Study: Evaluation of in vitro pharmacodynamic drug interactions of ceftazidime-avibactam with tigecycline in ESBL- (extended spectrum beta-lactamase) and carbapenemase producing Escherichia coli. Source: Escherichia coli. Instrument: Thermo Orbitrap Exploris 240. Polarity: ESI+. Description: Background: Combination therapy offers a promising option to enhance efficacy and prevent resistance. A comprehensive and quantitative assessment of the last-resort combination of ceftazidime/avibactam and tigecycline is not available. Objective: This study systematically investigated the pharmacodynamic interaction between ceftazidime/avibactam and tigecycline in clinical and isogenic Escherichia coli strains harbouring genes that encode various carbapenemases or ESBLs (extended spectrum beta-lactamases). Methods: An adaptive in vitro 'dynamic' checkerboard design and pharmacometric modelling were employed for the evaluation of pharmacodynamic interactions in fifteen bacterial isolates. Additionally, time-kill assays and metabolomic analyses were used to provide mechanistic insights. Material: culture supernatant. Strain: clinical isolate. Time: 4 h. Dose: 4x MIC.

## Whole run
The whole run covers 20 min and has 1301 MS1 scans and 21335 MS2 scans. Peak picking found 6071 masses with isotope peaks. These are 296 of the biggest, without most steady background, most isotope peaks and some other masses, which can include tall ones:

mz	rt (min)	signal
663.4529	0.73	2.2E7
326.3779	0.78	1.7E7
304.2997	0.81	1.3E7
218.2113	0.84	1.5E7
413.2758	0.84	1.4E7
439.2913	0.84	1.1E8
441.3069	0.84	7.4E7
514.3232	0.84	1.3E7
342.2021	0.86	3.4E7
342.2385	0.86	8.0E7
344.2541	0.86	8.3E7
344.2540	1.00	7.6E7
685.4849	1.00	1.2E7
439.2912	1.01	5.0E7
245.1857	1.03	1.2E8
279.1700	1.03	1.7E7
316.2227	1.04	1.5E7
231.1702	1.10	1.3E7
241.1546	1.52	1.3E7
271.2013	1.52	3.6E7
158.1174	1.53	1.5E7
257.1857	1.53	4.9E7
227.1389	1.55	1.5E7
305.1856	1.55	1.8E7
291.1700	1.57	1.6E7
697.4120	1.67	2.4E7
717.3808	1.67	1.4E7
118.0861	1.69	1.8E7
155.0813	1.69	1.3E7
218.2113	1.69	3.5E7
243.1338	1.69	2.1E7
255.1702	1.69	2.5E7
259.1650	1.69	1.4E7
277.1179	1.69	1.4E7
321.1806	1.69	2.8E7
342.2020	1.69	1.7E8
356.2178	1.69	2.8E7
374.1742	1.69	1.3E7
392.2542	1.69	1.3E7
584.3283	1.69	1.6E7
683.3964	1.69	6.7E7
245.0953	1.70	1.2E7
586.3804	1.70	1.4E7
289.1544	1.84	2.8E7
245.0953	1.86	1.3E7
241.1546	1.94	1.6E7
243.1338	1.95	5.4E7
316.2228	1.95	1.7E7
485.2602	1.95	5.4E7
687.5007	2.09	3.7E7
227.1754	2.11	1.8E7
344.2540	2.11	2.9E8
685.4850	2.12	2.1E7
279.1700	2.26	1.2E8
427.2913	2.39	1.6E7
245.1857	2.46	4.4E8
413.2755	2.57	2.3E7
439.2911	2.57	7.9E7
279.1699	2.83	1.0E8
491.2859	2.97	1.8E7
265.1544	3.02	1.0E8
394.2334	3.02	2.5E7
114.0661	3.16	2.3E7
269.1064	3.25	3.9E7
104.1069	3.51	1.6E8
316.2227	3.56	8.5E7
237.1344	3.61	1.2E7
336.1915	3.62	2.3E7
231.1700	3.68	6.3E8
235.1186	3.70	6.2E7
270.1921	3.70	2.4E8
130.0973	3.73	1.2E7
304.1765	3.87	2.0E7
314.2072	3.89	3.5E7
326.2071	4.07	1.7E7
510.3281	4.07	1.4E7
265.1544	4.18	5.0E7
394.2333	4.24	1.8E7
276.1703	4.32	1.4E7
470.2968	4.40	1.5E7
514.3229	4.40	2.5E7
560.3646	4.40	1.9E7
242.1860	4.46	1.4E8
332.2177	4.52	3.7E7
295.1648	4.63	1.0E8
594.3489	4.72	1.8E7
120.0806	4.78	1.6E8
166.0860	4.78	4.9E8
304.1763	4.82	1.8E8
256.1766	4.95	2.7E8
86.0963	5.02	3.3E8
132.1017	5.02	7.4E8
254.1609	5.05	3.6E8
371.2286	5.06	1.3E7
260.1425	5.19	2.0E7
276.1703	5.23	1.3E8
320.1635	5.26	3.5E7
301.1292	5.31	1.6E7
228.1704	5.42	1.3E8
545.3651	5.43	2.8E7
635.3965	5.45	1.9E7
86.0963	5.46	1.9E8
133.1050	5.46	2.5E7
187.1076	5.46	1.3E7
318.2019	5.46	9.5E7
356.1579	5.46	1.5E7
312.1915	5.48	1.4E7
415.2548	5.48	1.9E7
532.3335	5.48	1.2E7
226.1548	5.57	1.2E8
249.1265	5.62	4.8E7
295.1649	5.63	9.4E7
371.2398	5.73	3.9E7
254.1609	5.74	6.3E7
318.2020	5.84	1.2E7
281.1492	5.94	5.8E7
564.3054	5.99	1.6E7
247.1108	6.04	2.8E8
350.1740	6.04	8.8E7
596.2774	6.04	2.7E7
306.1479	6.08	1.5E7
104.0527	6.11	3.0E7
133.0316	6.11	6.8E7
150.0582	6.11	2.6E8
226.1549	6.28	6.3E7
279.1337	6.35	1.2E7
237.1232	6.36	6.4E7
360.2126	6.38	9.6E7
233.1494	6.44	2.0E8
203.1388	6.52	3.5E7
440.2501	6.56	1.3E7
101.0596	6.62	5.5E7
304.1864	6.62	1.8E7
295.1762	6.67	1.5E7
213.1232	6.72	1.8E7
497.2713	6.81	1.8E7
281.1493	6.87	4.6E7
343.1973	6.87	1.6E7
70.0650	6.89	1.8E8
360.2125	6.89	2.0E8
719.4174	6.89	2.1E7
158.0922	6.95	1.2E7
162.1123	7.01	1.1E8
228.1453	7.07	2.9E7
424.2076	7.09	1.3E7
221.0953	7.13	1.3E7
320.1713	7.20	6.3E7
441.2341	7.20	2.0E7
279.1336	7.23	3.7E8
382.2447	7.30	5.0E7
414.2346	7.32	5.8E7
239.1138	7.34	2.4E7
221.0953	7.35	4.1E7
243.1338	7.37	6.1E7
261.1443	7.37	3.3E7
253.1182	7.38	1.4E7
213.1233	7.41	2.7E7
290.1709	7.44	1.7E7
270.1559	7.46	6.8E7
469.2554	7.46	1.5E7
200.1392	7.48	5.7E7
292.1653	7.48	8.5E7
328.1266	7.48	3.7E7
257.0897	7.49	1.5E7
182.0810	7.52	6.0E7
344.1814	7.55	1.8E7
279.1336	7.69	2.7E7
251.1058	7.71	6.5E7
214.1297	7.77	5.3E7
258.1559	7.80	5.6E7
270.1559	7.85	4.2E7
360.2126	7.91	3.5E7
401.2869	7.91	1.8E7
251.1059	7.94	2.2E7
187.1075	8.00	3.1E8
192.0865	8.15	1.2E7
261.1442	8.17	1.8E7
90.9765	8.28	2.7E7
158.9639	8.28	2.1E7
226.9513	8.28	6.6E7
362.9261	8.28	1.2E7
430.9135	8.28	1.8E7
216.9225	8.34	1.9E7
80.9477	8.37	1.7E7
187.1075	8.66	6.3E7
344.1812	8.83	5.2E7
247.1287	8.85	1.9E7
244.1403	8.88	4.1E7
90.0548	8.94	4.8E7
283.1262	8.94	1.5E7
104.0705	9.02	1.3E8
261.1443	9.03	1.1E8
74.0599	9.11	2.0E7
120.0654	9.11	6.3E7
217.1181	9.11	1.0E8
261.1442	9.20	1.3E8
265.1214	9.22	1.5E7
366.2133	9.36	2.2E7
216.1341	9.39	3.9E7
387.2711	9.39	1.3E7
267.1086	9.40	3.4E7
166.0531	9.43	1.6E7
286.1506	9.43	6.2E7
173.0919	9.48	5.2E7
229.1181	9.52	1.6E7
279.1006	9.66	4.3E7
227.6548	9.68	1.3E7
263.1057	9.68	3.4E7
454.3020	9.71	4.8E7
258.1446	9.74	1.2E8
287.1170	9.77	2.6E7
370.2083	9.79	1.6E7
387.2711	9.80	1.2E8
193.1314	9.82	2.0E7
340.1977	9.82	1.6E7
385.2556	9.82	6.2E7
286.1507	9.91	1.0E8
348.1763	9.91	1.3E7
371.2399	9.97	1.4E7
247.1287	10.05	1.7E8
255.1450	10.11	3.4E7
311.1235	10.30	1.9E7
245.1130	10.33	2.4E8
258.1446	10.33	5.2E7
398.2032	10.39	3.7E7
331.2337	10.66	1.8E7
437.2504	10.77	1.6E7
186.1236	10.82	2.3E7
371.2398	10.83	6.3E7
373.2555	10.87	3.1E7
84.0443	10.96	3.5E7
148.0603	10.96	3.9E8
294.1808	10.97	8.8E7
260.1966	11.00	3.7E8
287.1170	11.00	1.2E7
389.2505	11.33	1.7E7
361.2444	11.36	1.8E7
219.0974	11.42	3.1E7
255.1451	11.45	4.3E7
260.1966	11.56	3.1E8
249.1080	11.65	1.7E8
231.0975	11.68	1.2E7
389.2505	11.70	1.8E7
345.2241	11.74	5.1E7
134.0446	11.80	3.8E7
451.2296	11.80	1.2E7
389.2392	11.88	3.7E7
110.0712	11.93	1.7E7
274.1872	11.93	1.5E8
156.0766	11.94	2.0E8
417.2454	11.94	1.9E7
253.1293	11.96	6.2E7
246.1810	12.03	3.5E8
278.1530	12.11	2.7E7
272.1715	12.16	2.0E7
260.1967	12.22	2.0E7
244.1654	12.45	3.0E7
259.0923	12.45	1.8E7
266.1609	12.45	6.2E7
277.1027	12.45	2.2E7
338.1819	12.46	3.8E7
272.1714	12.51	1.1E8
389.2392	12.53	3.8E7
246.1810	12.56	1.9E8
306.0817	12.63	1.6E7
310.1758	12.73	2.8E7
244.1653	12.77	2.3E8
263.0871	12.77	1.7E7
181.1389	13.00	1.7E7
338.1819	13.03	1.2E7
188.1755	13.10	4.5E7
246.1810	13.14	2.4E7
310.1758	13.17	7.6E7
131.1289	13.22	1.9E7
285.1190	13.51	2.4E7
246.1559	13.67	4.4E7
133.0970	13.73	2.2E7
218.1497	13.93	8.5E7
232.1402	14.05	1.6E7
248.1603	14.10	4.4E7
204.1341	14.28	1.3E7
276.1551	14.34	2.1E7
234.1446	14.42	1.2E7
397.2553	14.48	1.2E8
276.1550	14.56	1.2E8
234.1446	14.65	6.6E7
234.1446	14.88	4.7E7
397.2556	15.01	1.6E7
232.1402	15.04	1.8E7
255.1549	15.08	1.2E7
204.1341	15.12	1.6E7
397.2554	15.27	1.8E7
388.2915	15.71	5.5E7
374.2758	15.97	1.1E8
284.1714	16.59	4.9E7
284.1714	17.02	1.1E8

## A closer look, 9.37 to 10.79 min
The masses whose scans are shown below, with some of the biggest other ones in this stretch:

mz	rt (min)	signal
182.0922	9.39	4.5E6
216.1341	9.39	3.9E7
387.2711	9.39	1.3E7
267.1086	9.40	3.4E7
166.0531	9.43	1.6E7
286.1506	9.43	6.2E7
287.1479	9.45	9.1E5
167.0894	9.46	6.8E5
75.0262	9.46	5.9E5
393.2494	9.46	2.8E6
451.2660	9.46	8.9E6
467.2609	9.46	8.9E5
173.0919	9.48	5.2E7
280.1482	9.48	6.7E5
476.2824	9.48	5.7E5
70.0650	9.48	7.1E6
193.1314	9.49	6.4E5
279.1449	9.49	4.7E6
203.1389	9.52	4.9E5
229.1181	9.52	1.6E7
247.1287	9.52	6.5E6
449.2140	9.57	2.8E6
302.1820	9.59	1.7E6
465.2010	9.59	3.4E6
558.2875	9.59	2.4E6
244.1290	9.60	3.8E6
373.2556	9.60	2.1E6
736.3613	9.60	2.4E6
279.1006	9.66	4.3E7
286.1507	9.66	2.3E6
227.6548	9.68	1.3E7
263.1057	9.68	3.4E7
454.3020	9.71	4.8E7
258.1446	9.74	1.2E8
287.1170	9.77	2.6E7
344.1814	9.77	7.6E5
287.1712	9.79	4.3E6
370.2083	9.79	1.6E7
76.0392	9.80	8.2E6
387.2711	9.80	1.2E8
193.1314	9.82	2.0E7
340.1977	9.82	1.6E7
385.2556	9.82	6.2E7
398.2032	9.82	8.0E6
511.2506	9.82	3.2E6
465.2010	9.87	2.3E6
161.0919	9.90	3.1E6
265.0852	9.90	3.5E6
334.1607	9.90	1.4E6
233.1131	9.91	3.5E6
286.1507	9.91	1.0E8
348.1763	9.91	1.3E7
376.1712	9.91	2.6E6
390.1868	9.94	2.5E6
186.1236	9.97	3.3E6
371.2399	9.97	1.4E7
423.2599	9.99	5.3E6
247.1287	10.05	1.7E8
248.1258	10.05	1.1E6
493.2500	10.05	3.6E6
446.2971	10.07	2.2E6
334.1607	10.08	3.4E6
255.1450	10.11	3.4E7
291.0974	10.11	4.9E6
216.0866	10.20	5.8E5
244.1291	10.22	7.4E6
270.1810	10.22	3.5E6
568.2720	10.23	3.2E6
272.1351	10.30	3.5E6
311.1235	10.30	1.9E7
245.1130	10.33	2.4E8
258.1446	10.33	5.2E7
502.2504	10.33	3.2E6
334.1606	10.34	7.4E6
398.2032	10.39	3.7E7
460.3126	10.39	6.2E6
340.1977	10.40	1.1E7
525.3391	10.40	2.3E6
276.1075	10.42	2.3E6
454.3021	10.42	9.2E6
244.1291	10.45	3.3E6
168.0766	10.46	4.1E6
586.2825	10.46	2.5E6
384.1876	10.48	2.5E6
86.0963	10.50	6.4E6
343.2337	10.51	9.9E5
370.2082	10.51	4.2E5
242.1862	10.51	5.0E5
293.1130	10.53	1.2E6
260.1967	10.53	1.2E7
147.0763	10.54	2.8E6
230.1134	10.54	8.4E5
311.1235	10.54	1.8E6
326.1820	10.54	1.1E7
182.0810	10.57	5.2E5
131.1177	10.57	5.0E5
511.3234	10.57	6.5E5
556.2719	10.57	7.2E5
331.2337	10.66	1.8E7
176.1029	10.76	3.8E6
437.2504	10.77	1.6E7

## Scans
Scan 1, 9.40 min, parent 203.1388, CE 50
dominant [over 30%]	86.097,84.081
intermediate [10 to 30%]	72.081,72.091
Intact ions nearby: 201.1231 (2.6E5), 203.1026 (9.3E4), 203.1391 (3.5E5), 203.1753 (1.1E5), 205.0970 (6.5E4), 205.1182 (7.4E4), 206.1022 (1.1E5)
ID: Ion C9H19N2O3+, likely [M+H]+ of C9H18N2O3; structure open. Likely class: Carboxylic acids and derivatives.
Assigned peaks: 86.097: C5H12N+ | 84.081: C5H10N+ | 72.081: C4H10N+
Ranked candidates for C9H18N2O3 [M+H]+: 0.25 Leu-ala, CC(C)CC(N)C(=O)NC(C)C(=O)O | 0.75 other

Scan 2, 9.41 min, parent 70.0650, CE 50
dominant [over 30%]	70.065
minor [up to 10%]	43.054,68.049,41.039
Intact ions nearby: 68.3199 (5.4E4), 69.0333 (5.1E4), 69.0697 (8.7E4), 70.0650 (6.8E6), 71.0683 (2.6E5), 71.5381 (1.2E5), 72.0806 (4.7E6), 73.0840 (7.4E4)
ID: The ion is C4H8N+.
Assigned peaks: 70.065: precursor | 43.054: C3H7+ (HCN lost) | 41.039: C3H5+ (CH3N lost)

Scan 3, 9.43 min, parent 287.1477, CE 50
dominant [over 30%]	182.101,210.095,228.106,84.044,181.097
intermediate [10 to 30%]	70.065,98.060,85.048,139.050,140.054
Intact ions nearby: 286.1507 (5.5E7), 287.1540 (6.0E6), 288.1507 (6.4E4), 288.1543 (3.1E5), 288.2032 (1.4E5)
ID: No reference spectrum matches. No confident formula. Low-mass fragments fit 139.050 C6H7N2O2+, 98.060 C5H8NO+, 84.044 C4H6NO+, 70.065 C4H8N+. Often a marker: 84.044 (glutamate or glutamine fragment), 70.065 (proline immonium); isomers are possible. The spectrum may be mixed.

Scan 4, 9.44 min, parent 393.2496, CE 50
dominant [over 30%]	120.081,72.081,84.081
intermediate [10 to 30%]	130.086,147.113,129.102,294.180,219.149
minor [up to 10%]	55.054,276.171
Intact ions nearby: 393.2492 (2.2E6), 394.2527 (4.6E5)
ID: [M+H]+ of C20H32N4O4; a weak lead is valylphenylalanyllysine, CC(C)C(N)C(=O)NC(Cc1ccccc1)C(=O)NC(CCCCN)C(=O)O or something close to it. Likely class: Polypeptides.
Assigned peaks: 294.180: C15H24N3O3+ (C5H9NO lost) | 219.149: C13H19N2O+ | 147.113: C6H15N2O2+ | 130.086: C6H12NO2+ | 129.102: C6H13N2O+ | 120.081: C8H10N+ | 84.081: C5H10N+ | 72.081: C4H10N+ | 55.054: C4H7+

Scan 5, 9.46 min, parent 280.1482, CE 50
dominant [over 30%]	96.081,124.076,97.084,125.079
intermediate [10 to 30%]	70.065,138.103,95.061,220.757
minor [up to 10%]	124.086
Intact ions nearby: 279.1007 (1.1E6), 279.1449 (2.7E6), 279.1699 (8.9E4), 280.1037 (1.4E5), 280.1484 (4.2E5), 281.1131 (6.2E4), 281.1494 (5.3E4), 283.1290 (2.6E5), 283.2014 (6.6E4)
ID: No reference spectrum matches. No confident formula. Low-mass fragments fit 138.103 C7H12N3+, 124.076 C7H10NO+, 96.081 C6H10N+, 70.065 C4H8N+. Often a marker: 70.065 (proline immonium); isomers are possible.

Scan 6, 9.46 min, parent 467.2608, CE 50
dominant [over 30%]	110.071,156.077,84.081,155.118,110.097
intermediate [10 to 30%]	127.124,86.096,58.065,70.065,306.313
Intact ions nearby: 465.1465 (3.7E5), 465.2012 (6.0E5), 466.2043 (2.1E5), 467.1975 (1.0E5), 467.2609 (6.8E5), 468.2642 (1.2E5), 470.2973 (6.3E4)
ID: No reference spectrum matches. Ranked ion formulas (unconfirmed): C21H35N6O6+ 0.68. The first would be C21H34N6O6 as [M+H]+. Assuming C21H35N6O6+: assigned product ions: 156.077 C6H10N3O2+, 155.118 C8H15N2O+, 127.124 C7H15N2+, 110.097 C7H12N+, 110.071 C5H8N3+, 86.096 C5H12N+, 84.081 C5H10N+, 70.065 C4H8N+, 58.065 C3H8N+.

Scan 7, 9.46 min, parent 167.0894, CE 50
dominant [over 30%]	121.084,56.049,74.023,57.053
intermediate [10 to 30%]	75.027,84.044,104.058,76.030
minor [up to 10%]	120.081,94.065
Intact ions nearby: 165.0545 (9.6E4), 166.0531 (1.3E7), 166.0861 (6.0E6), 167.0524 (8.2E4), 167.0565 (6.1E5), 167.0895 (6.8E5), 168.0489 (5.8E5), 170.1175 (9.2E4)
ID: The ion is C9H12NO2+. What was isolated is the M+1 isotope of that ion. The spectrum may be mixed.

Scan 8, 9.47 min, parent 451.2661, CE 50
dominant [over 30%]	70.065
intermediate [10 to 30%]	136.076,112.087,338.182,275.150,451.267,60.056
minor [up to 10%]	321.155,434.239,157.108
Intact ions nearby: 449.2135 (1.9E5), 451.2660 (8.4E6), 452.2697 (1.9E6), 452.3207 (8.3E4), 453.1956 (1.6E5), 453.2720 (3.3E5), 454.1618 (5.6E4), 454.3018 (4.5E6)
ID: [M+H]+ of C21H34N6O5; a weak lead is Arg-Tyr-Ile, CCC(C)C(NC(=O)C(Cc1ccc(O)cc1)NC(=O)C(N)CCCN=C(N)N)C(=O)O or something close to it. Likely class: Polypeptides.
Assigned peaks: 451.267: precursor | 434.239: C21H32N5O5+ (NH3 lost) | 338.182: C15H24N5O4+ | 321.155: C15H21N4O4+ | 275.150: C14H19N4O2+ | 157.108: C6H13N4O+ | 136.076: C8H10NO+ | 112.087: C5H10N3+ | 70.065: C4H8N+

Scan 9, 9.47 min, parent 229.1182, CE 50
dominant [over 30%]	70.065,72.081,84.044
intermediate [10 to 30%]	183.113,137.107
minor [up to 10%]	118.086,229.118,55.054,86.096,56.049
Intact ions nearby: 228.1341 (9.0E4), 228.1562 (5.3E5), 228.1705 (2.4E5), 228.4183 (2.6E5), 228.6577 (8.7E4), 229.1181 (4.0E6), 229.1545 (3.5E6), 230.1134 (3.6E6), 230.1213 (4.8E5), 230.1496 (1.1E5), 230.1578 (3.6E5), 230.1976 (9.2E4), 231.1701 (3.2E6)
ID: [M+H]+ of C10H16N2O4; a weak lead is Pyroglutamylvaline, CC(C)C(NC(=O)C1CCC(=O)N1)C(=O)O or something close to it. Likely class: Carboxylic acids and derivatives.
Assigned peaks: 229.118: precursor | 183.113: C9H15N2O2+ (CH2O2 lost) | 137.107: C8H13N2+ (C2H4O4 lost) | 118.086: C5H12NO2+ | 84.044: C4H6NO+ | 72.081: C4H10N+ | 70.065: C4H8N+ | 55.054: C4H7+

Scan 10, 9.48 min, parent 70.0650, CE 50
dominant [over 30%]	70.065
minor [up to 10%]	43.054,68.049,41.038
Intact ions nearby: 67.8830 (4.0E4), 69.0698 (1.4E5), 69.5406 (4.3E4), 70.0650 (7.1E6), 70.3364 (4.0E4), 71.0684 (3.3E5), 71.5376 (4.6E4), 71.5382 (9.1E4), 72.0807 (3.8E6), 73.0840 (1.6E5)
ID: The ion is C4H8N+.
Assigned peaks: 70.065: precursor | 43.054: C3H7+ (HCN lost) | 41.038: C3H5+ (CH3N lost)

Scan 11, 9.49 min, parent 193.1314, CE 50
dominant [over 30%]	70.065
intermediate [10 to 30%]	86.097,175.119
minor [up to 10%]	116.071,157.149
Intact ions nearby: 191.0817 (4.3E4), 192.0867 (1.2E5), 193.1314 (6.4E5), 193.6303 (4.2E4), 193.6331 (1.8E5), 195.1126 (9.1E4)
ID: Best ion formula, uncertain: C9H18N2NaO+. This ion alone may not settle the call.
Assigned peaks: 86.097: C5H12N+ | 70.065: C4H8N+

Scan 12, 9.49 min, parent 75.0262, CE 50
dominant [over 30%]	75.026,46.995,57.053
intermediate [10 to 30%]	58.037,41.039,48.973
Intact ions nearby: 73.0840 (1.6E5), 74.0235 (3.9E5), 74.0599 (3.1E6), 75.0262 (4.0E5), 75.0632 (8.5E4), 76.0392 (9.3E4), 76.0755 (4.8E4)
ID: Ion C3H7S+, likely [M+H]+ of C3H6S; structure open. This scan alone may not settle the call.
Assigned peaks: 75.026: precursor | 46.995: CH3S+ (C2H4 lost) | 41.039: C3H5+ (H2S lost)
Ranked candidates for C3H6S [M+H]+: 0.26 Allyl mercaptan, C=CCS | 0.04 Thietane, C1CSC1 | 0.70 other

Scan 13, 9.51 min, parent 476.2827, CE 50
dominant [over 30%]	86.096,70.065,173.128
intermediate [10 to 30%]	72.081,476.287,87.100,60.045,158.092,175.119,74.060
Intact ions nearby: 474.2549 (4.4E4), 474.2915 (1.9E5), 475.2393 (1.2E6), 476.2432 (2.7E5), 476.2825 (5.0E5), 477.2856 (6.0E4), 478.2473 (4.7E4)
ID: Ion C19H38N7O7+, likely [M+H]+ of C19H37N7O7; structure open.
Assigned peaks: 476.287: precursor | 175.119: C6H15N4O2+ | 173.128: C8H17N2O2+ | 158.092: C6H12N3O2+ | 86.096: C5H12N+ | 74.060: C3H8NO+ | 72.081: C4H10N+ | 70.065: C4H8N+ | 60.045: C2H6NO+

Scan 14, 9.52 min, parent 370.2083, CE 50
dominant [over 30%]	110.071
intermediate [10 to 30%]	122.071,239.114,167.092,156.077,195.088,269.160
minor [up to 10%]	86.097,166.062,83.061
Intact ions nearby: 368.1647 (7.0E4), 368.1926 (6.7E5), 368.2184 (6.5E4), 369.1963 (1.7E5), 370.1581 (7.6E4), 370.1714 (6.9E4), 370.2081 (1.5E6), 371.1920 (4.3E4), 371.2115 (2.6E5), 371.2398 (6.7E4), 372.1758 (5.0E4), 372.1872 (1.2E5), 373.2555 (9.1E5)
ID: [M+H]+ of C16H27N5O5; a weak lead is CCC(C)C(NC(=O)C(Cc1cnc[nH]1)NC(=O)C(N)C(C)O)C(=O)O or something close to it. Likely class: Polypeptides.
Assigned peaks: 269.160: C12H21N4O3+ | 239.114: C10H15N4O3+ | 195.088: C8H11N4O2+ | 167.092: C7H11N4O+ | 166.062: C7H8N3O2+ | 156.077: C6H10N3O2+ | 122.071: C6H8N3+ | 110.071: C5H8N3+ | 86.097: C5H12N+ | 83.061: C4H7N2+

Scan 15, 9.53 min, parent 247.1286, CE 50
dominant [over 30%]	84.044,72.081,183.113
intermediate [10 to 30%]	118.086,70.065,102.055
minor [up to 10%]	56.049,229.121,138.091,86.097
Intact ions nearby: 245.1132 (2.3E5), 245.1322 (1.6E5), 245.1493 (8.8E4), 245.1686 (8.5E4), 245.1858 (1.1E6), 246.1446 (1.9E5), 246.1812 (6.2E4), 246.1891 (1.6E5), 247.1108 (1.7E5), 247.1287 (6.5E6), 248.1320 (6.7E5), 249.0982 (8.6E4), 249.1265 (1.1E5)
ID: [M+H]+ of C10H18N2O5; a weak lead is H-glu-val-oh, CC(C)C(NC(=O)C(N)CCC(=O)O)C(=O)O or something close to it. Likely class: Carboxylic acids and derivatives.
Assigned peaks: 183.113: C9H15N2O2+ (CH2O2 + H2O lost) | 118.086: C5H12NO2+ | 102.055: C4H8NO2+ | 84.044: C4H6NO+ | 72.081: C4H10N+ | 70.065: C4H8N+ | 56.049: C3H6N+

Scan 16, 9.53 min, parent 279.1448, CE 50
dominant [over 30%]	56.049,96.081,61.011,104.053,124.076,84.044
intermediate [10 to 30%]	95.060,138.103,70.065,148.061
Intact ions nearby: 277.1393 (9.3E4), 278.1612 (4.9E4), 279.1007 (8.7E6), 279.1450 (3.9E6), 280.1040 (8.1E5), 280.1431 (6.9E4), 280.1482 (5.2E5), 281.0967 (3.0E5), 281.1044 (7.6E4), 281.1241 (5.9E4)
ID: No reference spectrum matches. No confident formula. Low-mass fragments fit 138.103 C7H12N3+, 124.076 C7H10NO+, 96.081 C6H10N+, 95.060 C5H7N2+, 84.044 C4H6NO+, 70.065 C4H8N+, 56.049 C3H6N+. Often a marker: 84.044 (glutamate or glutamine fragment), 70.065 (proline immonium); isomers are possible. The spectrum may be mixed.

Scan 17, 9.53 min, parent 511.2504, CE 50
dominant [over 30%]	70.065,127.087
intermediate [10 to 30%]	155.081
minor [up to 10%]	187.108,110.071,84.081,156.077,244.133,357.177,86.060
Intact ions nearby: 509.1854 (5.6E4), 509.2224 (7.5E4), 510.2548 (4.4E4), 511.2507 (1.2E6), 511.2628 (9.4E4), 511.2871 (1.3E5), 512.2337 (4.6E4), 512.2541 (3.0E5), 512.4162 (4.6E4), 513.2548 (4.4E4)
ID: [M+H]+ of C22H34N6O8; a weak lead is CC(NC(=O)C1CCCN1C(=O)CNC(=O)C1CC(O)CN1C(=O)C1CCCN1C(=O)CN)C(=O)O or something close to it. Likely class: Polypeptides.
Assigned peaks: 187.108: C8H15N2O3+ | 155.081: C7H11N2O2+ | 127.087: C6H11N2O+ | 110.071: C5H8N3+ | 70.065: C4H8N+

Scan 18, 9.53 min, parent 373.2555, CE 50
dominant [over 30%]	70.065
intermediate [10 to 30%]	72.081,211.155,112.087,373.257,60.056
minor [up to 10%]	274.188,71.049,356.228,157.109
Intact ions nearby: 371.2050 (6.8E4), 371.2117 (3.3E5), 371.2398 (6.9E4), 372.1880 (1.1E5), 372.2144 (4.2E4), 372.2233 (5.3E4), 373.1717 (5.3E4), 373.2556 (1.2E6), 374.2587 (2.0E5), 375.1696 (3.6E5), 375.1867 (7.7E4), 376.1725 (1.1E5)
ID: [M+H]+ of C16H32N6O4; a weak lead is Arg-Val-Val, CC(C)C(NC(=O)C(NC(=O)C(N)CCCN=C(N)N)C(C)C)C(=O)O or something close to it.
Assigned peaks: 373.257: precursor | 356.228: C16H30N5O4+ (NH3 lost) | 211.155: C10H19N4O+ | 157.109: C6H13N4O+ | 112.087: C5H10N3+ | 72.081: C4H10N+ | 71.049: C4H7O+ | 70.065: C4H8N+

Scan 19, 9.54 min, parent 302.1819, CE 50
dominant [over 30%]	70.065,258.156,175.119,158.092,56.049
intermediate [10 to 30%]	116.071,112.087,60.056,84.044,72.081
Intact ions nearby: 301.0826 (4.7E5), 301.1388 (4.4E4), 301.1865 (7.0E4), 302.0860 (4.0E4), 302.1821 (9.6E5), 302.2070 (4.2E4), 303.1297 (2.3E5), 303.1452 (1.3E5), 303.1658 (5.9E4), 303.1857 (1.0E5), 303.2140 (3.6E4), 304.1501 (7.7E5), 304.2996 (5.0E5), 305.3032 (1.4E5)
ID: Ion C12H24N5O4+, likely [M+H]+ of C12H23N5O4; structure open. Likely class: Carboxylic acids and derivatives.
Assigned peaks: 258.156: C10H20N5O3+ (C2H4O lost) | 175.119: C6H15N4O2+ | 158.092: C6H12N3O2+ | 116.071: C5H10NO2+ | 112.087: C5H10N3+ | 84.044: C4H6NO+ | 72.081: C4H10N+ | 70.065: C4H8N+ | 56.049: C3H6N+

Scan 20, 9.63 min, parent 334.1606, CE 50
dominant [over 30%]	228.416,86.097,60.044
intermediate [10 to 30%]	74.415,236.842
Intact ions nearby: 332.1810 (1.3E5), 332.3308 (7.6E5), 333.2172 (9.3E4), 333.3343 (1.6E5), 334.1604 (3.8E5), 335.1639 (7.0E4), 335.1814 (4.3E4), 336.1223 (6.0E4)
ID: The ion is C13H24N3O7+. This scan alone may not settle the call. Much of the strong signal is not assigned to this ion.

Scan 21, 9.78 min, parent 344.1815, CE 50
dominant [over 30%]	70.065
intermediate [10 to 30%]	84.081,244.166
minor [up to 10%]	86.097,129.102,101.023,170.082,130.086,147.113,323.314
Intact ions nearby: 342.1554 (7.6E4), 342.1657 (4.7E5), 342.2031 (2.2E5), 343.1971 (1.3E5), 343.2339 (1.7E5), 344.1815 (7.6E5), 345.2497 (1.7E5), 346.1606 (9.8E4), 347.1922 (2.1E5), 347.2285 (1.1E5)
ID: Ion C15H26N3O6+, likely [M+H]+ of C15H25N3O6; structure open.
Assigned peaks: 244.166: C11H22N3O3+ | 170.082: C8H12NO3+ | 130.086: C6H12NO2+ | 129.102: C6H13N2O+ | 101.023: C4H5O3+ | 86.097: C5H12N+ | 84.081: C5H10N+ | 70.065: C4H8N+
Ranked candidates for C15H25N3O6 [M+H]+: 0.13 NCCCCC(NC(=O)C1CCCN1C(=O)CCC(=O)O)C(=O)O (in silico) | 0.87 other

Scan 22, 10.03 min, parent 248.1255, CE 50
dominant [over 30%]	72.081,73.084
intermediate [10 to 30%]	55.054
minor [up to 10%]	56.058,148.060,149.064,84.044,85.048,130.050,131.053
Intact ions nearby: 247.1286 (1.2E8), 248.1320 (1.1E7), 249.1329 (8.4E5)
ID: The ion is C12H19NNaO3+. This ion alone may not settle the call.
Assigned peaks: 130.050: C5H8NO3+ | 84.044: C4H6NO+ | 72.081: C4H10N+ | 55.054: C4H7+

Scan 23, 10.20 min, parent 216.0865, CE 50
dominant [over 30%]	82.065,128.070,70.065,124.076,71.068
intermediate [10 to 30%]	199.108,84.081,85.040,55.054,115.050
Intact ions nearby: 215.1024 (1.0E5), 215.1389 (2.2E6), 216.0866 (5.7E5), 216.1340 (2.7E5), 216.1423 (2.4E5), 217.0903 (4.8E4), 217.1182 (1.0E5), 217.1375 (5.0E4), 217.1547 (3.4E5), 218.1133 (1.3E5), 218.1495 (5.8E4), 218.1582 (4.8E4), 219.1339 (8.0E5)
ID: Ion C9H14NO5+, likely [M+H]+ of C9H13NO5; structure open. Likely class: Carboxylic acids and derivatives.
Assigned peaks: 128.070: C6H10NO2+ (C3H4O3 lost) | 124.076: C7H10NO+ (C2H4O4 lost) | 84.081: C5H10N+ | 82.065: C5H8N+ | 70.065: C4H8N+ | 55.054: C4H7+
Ranked candidates for C9H13NO5 [M+H]+: 0.05 CC(=O)NC1(C(=O)O)CCC(C(=O)O)C1 (in silico) | 0.05 CC(=O)N1C(C(=O)O)CCCC1C(=O)O (in silico) | 0.90 other

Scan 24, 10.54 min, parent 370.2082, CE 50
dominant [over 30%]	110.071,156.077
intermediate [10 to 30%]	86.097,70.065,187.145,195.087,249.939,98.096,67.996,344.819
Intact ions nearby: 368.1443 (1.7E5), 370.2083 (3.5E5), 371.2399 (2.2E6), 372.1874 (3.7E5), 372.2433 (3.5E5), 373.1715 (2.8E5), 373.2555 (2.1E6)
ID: Ion C16H28N5O5+, likely [M+H]+ of C16H27N5O5; structure open. Likely class: Polypeptides.
Assigned peaks: 195.087: C8H11N4O2+ | 187.145: C9H19N2O2+ | 156.077: C6H10N3O2+ | 110.071: C5H8N3+ | 98.096: C6H12N+ | 86.097: C5H12N+ | 70.065: C4H8N+

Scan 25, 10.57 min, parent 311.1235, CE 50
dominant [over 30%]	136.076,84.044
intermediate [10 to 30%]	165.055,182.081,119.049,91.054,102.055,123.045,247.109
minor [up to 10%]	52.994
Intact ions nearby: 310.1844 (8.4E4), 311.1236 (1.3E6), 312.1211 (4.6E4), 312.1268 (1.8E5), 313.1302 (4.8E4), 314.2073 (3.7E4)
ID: Putatively alpha-Glutamyl-Tyrosine (C14H18N2O6, [M+H]+): OC(=O)C(Cc1ccc(O)cc1)N=C(O)C(N)CCC(=O)O. (Carboxylic acids and derivatives).
Assigned peaks: 182.081: C9H12NO3+ | 165.055: C9H9O3+ | 136.076: C8H10NO+ tyrosine immonium | 123.045: C7H7O2+ | 119.049: C8H7O+ | 102.055: C4H8NO2+ | 84.044: C4H6NO+

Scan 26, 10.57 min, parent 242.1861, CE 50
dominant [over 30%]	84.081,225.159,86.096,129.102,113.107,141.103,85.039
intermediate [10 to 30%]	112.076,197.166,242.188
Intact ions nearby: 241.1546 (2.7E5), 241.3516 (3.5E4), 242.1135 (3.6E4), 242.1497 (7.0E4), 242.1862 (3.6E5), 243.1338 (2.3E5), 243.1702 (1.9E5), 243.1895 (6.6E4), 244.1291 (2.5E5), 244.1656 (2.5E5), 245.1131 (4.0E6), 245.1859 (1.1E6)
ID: Ion C12H24N3O2+, likely [M+H]+ of C12H23N3O2; structure open.
Assigned peaks: 242.188: precursor | 225.159: C12H21N2O2+ (NH3 lost) | 197.166: C11H21N2O+ (CH3NO lost) | 141.103: C7H13N2O+ | 129.102: C6H13N2O+ | 113.107: C6H13N2+ | 112.076: C6H10NO+ | 86.096: C5H12N+ | 85.039: C3H5N2O+ | 84.081: C5H10N+
Ranked candidates for C12H23N3O2 [M+H]+: 0.24 3-(4-aminobutyl)-6-(2-methylpropyl)piperazine-2,5-dione, CC(C)CC1NC(=O)C(CCCCN)NC1=O | 0.04 3-(4-aminobutyl)-6-[(2S)-butan-2-yl]piperazine-2,5-dione, CCC(C)C1NC(=O)C(CCCCN)NC1=O (in silico) | 0.72 other

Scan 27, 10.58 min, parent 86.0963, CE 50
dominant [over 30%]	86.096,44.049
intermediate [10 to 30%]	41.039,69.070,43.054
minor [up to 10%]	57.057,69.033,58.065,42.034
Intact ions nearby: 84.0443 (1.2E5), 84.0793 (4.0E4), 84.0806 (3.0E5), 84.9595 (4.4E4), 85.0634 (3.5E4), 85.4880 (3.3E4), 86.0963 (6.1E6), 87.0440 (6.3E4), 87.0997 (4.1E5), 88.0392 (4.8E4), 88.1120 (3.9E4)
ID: The ion is C5H12N+. Possibly formed in the source.
Assigned peaks: 86.096: precursor | 69.070: C5H9+ (NH3 lost) | 44.049: C2H6N+ (C3H6 lost) | 43.054: C3H7+ (C2H5N lost) | 41.039: C3H5+ (C2H7N lost)

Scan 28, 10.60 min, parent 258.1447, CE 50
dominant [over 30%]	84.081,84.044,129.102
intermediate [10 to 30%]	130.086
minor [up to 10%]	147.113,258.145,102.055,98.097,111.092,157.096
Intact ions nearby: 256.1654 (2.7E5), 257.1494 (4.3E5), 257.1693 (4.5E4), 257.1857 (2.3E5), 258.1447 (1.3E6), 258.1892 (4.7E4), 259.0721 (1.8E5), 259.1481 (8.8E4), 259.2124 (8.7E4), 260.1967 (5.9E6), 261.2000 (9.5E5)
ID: Level 3: related to the [M+H]+ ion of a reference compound, NC(CCCCNC(=O)CCC(N)C(=O)O)C(=O)O, with -H2O (-18.0106 Da). Ion formula C11H20N3O4+. Treat the relationship as a lead only.
Assigned peaks: 258.145: precursor | 147.113: C6H15N2O2+ | 130.086: C6H12NO2+ | 129.102: C6H13N2O+ | 111.092: C6H11N2+ | 102.055: C4H8NO2+ | 84.081: C5H10N+ | 84.044: C4H6NO+

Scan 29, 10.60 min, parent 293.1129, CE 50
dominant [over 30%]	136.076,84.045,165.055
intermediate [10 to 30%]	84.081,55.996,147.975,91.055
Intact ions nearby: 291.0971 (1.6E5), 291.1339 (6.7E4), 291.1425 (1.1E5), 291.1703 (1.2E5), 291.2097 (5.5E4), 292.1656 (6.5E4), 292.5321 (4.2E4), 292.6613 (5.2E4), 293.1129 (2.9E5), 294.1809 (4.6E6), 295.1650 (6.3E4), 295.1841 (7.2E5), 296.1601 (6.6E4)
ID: The ion is C14H17N2O5+. Likely class: Carboxylic acids and derivatives.
Assigned peaks: 165.055: C9H9O3+ | 136.076: C8H10NO+ | 91.055: C7H7+ | 84.081: C5H10N+ | 84.045: C4H6NO+
Ranked candidates for C14H18N2O6 [M+H-H2O]+: 0.06 Glutamyltyrosine, NC(CCC(=O)NC(Cc1ccc(O)cc1)C(=O)O)C(=O)O | 0.06 alpha-Glutamyl-Tyrosine, NC(CCC(=O)O)C(=O)NC(Cc1ccc(O)cc1)C(=O)O | 0.88 other

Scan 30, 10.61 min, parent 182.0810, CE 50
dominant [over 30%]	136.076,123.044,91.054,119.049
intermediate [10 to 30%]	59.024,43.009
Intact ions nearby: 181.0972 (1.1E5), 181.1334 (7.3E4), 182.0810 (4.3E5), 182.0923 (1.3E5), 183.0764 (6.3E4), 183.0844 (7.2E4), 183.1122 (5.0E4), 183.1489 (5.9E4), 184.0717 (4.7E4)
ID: The ion is C9H12NO3+. Likely class: Carboxylic acids and derivatives.
Assigned peaks: 136.076: C8H10NO+ (CH2O2 lost) | 123.044: C7H7O2+ (C2H5NO lost) | 119.049: C8H7O+ (CH5NO2 lost) | 91.054: C7H7+ (C2H5NO3 lost)

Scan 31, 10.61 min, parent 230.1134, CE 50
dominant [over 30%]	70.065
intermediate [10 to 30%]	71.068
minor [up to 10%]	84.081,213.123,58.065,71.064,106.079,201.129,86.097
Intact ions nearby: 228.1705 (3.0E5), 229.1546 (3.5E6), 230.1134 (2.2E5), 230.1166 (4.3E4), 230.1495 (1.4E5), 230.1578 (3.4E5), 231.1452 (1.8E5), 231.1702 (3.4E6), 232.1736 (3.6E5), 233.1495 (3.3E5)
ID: Ion C9H16N3O4+, likely [M+H]+ of C9H15N3O4; structure open.
Assigned peaks: 84.081: C5H10N+ | 70.065: C4H8N+ | 58.065: C3H8N+

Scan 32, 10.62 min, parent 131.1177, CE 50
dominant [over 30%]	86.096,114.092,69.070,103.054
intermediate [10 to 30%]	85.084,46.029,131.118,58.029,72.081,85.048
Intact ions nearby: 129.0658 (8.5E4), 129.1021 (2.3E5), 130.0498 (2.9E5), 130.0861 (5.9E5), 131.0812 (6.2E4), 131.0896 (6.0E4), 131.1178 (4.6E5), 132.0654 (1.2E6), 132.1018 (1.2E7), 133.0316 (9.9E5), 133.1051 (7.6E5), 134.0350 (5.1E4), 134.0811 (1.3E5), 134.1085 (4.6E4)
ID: Ion C6H15N2O+, likely [M+H]+ of C6H14N2O; structure open. Likely class: Carboxylic acids and derivatives.
Assigned peaks: 131.118: precursor | 114.092: C6H12NO+ (NH3 lost) | 86.096: C5H12N+ (CH3NO lost) | 72.081: C4H10N+ (C2H5NO lost) | 69.070: C5H9+ (CH6N2O lost) | 58.029: C2H4NO+ (C4H11N lost) | 46.029: CH4NO+ (C5H11N lost)
Ranked candidates for C6H14N2O [M+H]+: 0.45 N-(5-aminopentyl)formamide, NCCCCCNC=O | 0.55 other

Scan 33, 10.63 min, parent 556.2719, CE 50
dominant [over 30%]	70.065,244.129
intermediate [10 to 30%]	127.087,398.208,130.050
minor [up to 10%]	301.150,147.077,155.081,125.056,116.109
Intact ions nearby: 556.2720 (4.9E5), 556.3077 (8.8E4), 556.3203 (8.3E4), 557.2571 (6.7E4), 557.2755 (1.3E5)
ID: Ion C23H38N7O9+, likely [M+H]+ of C23H37N7O9; structure open. Likely class: Polypeptides.
Assigned peaks: 155.081: C7H11N2O2+ | 130.050: C5H8NO3+ | 127.087: C6H11N2O+ | 70.065: C4H8N+
Ranked candidates for C23H37N7O9 [M+H]+: 0.11 CC(O)C(NC(=O)CN)C(=O)N1CCCC1C(=O)NCC(=O)N1CCCC1C(=O)NC(CCC(N)=O)C(=O)O | 0.89 other

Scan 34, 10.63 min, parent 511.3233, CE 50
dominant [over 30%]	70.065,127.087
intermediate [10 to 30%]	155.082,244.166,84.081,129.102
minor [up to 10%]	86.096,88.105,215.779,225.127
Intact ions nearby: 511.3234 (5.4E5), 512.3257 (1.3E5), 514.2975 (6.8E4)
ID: Ion C24H43N6O6+, likely [M+H]+ of C24H42N6O6; structure open. Likely class: Polypeptides.
Assigned peaks: 225.127: C16H17O+ | 155.082: C7H11N2O2+ | 129.102: C6H13N2O+ | 127.087: C6H11N2O+ | 86.096: C5H12N+ | 84.081: C5H10N+ | 70.065: C4H8N+
Ranked candidates for C24H42N6O6 [M+H]+: 0.13 CC(C)CC(NC(=O)C1CCCN1C(=O)CN)C(=O)N1CCCC1C(=O)NC(CCCCN)C(=O)O (in silico) | 0.05 CCC(C)C(NC(=O)C1CCCN1C(=O)CN)C(=O)N1CCCC1C(=O)NC(CCCCN)C(=O)O (in silico) | 0.82 other

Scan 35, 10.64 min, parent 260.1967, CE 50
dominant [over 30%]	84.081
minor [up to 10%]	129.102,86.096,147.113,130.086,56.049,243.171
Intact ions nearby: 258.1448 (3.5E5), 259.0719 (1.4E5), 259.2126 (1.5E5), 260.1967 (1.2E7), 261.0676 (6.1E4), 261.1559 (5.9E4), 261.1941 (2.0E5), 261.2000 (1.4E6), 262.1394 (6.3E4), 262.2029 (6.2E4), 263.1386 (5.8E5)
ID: C12H25N3O3, seen as [M+H]+. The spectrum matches H-Lys-Leu-OH, CC(C)CC(NC(=O)C(N)CCCCN)C(=O)O (MSI level 2). Regioisomers cannot be ruled out by MS2. (Carboxylic acids and derivatives).
Assigned peaks: 243.171: C12H23N2O3+ (NH3 lost) | 147.113: C6H15N2O2+ | 130.086: C6H12NO2+ | 129.102: C6H13N2O+ | 86.096: C5H12N+ | 84.081: C5H10N+ | 56.049: C3H6N+

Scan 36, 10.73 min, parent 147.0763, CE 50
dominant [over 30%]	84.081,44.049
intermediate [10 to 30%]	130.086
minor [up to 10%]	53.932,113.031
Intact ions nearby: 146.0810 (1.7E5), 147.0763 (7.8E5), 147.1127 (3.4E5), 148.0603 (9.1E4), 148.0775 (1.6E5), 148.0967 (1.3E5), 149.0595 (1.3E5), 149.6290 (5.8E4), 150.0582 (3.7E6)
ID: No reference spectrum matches. No confident formula. Low-mass fragments fit 84.081 C5H10N+, 44.049 C2H6N+. Often a marker: 84.081 (lysine or pipecolate immonium); isomers are possible.

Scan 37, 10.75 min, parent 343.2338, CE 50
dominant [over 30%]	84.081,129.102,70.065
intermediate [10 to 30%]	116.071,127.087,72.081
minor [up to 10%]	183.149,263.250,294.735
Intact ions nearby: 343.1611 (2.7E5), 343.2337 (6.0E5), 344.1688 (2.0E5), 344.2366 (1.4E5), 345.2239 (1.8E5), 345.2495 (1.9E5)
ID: [M+H]+ of C16H30N4O4; a weak lead is Lys-Val-Pro, CC(C)C(NC(=O)C(N)CCCCN)C(=O)N1CCCC1C(=O)O or something close to it. Likely class: Carboxylic acids and derivatives.
Assigned peaks: 183.149: C10H19N2O+ | 129.102: C6H13N2O+ | 127.087: C6H11N2O+ | 116.071: C5H10NO2+ | 84.081: C5H10N+ | 72.081: C4H10N+ | 70.065: C4H8N+
Ranked candidates for C16H30N4O4 [M+H]+: 0.38 Lys-Val-Pro, CC(C)C(NC(=O)C(N)CCCCN)C(=O)N1CCCC1C(=O)O | 0.03 Val-Lys-Pro, CC(C)C(N)C(=O)NC(CCCCN)C(=O)N1CCCC1C(=O)O | 0.59 other

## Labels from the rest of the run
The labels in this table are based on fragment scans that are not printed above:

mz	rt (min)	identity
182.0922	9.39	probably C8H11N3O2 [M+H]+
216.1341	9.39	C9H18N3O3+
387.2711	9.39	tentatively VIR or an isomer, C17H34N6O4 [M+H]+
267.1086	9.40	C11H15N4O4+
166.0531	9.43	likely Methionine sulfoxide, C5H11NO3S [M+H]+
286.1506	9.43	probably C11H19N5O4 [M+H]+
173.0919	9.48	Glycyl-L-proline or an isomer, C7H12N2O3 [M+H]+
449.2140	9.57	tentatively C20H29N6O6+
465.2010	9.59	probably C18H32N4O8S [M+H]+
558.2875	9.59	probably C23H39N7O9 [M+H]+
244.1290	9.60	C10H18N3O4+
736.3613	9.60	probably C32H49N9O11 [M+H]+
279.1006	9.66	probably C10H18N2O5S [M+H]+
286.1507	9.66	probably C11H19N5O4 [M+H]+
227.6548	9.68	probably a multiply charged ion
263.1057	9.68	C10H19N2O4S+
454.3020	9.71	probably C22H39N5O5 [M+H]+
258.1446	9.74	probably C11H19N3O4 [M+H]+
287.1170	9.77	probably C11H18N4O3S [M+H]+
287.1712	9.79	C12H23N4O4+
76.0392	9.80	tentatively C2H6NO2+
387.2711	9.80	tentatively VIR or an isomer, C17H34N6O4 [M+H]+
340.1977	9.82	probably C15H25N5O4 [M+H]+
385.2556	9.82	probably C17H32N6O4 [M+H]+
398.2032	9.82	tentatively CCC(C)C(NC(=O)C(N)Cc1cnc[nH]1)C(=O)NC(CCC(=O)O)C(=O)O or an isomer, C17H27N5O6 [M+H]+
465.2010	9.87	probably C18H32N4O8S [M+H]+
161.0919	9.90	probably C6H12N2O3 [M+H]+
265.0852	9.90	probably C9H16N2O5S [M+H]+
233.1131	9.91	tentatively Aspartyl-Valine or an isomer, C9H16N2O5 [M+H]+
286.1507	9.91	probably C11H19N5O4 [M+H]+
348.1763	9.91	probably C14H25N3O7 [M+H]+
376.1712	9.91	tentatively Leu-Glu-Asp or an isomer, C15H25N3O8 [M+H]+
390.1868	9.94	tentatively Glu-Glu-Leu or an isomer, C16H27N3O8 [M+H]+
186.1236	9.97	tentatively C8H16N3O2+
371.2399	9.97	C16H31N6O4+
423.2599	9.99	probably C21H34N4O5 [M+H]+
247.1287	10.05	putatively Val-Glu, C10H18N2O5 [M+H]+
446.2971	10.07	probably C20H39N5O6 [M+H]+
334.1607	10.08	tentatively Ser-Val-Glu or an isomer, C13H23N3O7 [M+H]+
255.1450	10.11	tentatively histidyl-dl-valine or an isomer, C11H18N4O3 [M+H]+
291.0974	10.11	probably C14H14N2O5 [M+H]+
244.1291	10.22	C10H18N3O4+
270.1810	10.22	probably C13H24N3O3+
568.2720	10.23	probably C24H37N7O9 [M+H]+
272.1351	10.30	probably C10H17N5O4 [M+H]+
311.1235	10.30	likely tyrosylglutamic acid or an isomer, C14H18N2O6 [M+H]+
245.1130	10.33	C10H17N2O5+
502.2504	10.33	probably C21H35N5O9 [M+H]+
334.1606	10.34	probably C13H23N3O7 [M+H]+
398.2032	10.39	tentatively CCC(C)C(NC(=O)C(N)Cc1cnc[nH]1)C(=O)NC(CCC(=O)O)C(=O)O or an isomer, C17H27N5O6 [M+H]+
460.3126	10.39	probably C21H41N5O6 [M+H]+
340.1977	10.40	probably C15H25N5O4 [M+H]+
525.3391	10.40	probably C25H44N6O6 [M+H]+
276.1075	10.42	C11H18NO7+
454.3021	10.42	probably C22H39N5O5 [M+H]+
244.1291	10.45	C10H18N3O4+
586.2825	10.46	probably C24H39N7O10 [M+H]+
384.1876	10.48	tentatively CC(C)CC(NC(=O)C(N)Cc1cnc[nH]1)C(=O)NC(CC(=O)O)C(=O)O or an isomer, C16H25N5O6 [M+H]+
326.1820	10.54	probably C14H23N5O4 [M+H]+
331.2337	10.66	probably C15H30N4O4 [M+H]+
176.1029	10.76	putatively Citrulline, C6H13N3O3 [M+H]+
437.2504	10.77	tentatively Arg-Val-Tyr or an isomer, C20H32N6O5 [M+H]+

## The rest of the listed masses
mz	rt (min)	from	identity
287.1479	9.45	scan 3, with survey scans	probably an isotope peak of 286.1506
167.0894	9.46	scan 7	perhaps an isotope peak of C9H12NO2+
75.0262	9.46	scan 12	probably C3H6S [M+H]+
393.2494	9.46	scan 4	tentatively valylphenylalanyllysine or an isomer, C20H32N4O4 [M+H]+
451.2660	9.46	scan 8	tentatively Arg-Tyr-Ile or an isomer, C21H34N6O5 [M+H]+
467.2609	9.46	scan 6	unknown
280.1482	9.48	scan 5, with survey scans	probably an isotope peak of 279.1449
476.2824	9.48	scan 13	probably C19H37N7O7 [M+H]+
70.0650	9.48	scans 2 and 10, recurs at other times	C4H8N+ (perhaps background, or a peak's tail)
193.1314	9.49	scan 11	tentatively C9H18N2NaO+
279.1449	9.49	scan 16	unknown
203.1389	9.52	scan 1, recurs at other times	probably C9H18N2O3 [M+H]+ (perhaps background, or a peak's tail)
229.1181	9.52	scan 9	tentatively Pyroglutamylvaline or an isomer, C10H16N2O4 [M+H]+
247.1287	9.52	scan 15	tentatively H-glu-val-oh or an isomer, C10H18N2O5 [M+H]+
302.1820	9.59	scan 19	probably C12H23N5O4 [M+H]+
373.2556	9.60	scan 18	tentatively Arg-Val-Val or an isomer, C16H32N6O4 [M+H]+
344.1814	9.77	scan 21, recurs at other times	probably C15H25N3O6 [M+H]+ (perhaps background, or a peak's tail)
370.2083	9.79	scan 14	tentatively CCC(C)C(NC(=O)C(Cc1cnc[nH]1)NC(=O)C(N)C(C)O)C(=O)O or an isomer, C16H27N5O5 [M+H]+
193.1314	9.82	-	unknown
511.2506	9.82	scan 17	tentatively CC(NC(=O)C1CCCN1C(=O)CNC(=O)C1CC(O)CN1C(=O)C1CCCN1C(=O)CN)C(=O)O or an isomer, C22H34N6O8 [M+H]+
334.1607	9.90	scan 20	probably C13H24N3O7+ (the spectrum may be mixed)
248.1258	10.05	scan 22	probably C12H19NNaO3+
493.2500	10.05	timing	probably [2M+H]+ of the molecule that gives 247.1287 (putatively Val-Glu)
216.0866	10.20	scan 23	probably C9H13NO5 [M+H]+
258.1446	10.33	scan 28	C11H20N3O4+
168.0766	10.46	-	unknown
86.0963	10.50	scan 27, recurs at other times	C5H12N+ (perhaps background, or a peak's tail)
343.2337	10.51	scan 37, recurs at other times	tentatively Lys-Val-Pro or an isomer, C16H30N4O4 [M+H]+ (perhaps background, or a peak's tail)
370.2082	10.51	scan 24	probably C16H27N5O5 [M+H]+
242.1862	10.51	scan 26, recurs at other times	probably C12H23N3O2 [M+H]+ (perhaps background, or a peak's tail)
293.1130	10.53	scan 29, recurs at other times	C14H17N2O5+ (perhaps background, or a peak's tail)
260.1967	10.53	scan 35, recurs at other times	putatively H-Lys-Leu-OH or an isomer, C12H25N3O3 [M+H]+ (perhaps background, or a peak's tail)
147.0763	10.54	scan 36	unknown
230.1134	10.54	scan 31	probably C9H15N3O4 [M+H]+
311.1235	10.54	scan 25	putatively alpha-Glutamyl-Tyrosine, C14H18N2O6 [M+H]+
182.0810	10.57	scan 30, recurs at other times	C9H12NO3+ (perhaps background, or a peak's tail)
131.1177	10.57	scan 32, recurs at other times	probably C6H14N2O [M+H]+ (perhaps background, or a peak's tail)
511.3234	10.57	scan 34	probably C24H42N6O6 [M+H]+
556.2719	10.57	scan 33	probably C23H37N7O9 [M+H]+

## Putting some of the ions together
- At 10.05 min, 2 masses probably come from one molecule, putatively Val-Glu (C10H18N2O5): 247.1287 [M+H]+ and 493.2500 [2M+H]+.